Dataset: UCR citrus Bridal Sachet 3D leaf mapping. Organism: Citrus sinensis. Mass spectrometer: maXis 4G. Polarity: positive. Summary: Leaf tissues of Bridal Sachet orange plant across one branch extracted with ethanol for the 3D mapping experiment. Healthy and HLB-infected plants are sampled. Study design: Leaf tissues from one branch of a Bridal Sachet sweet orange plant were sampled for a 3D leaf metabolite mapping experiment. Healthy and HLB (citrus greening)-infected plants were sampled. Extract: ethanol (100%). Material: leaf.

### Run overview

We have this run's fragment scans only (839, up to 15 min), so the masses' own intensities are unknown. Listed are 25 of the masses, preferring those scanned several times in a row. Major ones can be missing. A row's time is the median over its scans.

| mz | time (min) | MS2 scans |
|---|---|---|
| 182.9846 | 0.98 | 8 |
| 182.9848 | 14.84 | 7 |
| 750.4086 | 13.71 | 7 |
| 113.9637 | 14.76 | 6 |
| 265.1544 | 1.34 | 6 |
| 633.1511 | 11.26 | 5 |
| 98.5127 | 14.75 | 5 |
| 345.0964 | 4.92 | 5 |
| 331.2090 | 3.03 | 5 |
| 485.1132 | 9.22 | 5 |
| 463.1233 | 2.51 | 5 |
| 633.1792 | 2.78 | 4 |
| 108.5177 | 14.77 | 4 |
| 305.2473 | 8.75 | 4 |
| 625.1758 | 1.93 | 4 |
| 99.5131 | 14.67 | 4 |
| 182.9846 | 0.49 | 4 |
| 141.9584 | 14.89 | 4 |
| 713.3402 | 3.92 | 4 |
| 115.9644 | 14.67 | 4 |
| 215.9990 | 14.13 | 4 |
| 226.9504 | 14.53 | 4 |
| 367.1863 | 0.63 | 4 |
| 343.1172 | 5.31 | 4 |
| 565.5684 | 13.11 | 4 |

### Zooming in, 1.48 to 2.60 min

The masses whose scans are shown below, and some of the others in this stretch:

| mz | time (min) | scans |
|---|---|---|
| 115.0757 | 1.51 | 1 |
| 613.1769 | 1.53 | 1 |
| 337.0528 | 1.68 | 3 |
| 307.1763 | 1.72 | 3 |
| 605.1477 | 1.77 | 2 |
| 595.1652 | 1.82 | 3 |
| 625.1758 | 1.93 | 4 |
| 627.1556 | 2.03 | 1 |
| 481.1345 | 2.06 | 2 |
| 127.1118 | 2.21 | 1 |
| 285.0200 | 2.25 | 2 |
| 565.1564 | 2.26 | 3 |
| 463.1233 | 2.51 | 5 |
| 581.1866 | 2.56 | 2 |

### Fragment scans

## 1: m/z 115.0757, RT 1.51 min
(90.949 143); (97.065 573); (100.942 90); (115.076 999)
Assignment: Ion C6H11O2+, likely [M+H]+ of C6H10O2; structure open.
Structure candidates for C6H10O2 [M+H]+, most likely first:
Caprolactone, O=C1CCCCCO1 (23%)
Gamma-Caprolactone, CCC1CCC(=O)O1 (8%)
Cyclopentanecarboxylic acid, O=C(O)C1CCCC1 (5%)
none of these (64%)

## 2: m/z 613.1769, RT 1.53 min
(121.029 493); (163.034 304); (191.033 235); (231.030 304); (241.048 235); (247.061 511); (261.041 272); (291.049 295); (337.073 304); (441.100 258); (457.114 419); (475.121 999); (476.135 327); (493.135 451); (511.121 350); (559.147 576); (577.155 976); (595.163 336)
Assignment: Ion C27H33O16+, likely [M+H]+ of C27H32O16; structure open.
Structure candidates for C27H32O16 [M+H]+, most likely first:
O=C(CC(=O)c1c(O)c(C2OC(CO)C(O)C(O)C2O)c(O)c(C2OC(CO)C(O)C(O)C2O)c1O)c1ccc(O)cc1 (24%)
Hydroxysafflor Yellow A, O=C1C(=C(O)C=Cc2ccc(O)cc2)C(O)=C(C2OC(CO)C(O)C(O)C2O)C(=O)C1(O)C1OC(CO)C(O)C(O)C1O (15%)
O=C1CC(O)(c2ccc(O)cc2)Oc2c1c(O)c(C1OC(CO)C(O)C(O)C1O)c(O)c2C1OC(CO)C(O)C(O)C1O (13%)
none of these (48%)

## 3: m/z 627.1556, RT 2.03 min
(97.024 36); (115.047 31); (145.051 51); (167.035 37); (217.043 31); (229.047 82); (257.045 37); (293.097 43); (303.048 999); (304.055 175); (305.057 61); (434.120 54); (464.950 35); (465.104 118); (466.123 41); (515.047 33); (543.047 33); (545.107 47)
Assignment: Ion C27H31O17+, likely [M+H]+ of C27H30O17; structure open. Class: Flavonoids.
Structure candidates for C27H30O17 [M+H]+, most likely first:
q-Gal-glu, O=c1c(OC2OC(CO)C(O)C(O)C2O)c(-c2ccc(O)c(O)c2)oc2cc(OC3OC(CO)C(O)C(O)C3O)cc(O)c12 (41%)
Quercetin-3,4'-O-di-beta-glucoside, O=c1c(OC2OC(CO)C(O)C(O)C2O)c(-c2ccc(OC3OC(CO)C(O)C(O)C3O)c(O)c2)oc2cc(O)cc(O)c12 (8%)
Linocinamarin, O=c1c(OC2OC(CO)C(O)C(O)C2O)c(-c2ccc(O)cc2)oc2c(OC3OC(CO)C(O)C(O)C3O)c(O)cc(O)c12 (7%)
Quercetin 3-gentiobioside, O=c1c(OC2OC(COC3OC(CO)C(O)C(O)C3O)C(O)C(O)C2O)c(-c2ccc(O)c(O)c2)oc2cc(O)cc(O)c12 (4%)
none of these (40%)

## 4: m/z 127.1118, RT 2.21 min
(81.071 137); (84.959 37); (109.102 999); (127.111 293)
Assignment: The ion is C8H15O+.

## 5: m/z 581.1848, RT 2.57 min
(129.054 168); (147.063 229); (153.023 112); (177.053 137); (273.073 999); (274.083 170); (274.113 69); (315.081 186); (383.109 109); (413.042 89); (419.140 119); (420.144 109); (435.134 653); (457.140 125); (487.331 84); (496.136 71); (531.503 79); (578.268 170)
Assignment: The ion is C27H33O14+. Class: Flavonoids.

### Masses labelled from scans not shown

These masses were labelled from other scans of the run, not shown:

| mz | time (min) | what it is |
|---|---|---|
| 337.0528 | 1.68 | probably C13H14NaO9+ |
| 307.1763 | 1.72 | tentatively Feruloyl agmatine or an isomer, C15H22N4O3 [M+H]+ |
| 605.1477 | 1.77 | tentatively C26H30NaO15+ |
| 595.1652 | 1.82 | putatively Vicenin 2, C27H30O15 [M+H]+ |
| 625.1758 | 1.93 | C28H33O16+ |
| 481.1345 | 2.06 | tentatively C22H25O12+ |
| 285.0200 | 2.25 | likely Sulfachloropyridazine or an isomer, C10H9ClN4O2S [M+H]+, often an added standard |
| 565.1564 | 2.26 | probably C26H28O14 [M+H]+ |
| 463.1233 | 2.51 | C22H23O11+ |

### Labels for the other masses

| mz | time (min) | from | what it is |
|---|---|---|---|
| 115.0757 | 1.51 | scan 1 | probably C6H10O2 [M+H]+ |
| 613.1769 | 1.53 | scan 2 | probably C27H32O16 [M+H]+ |
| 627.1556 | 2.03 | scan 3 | probably C27H30O17 [M+H]+ |
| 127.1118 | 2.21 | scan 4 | C8H15O+ |
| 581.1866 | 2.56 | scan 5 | C27H33O14+ |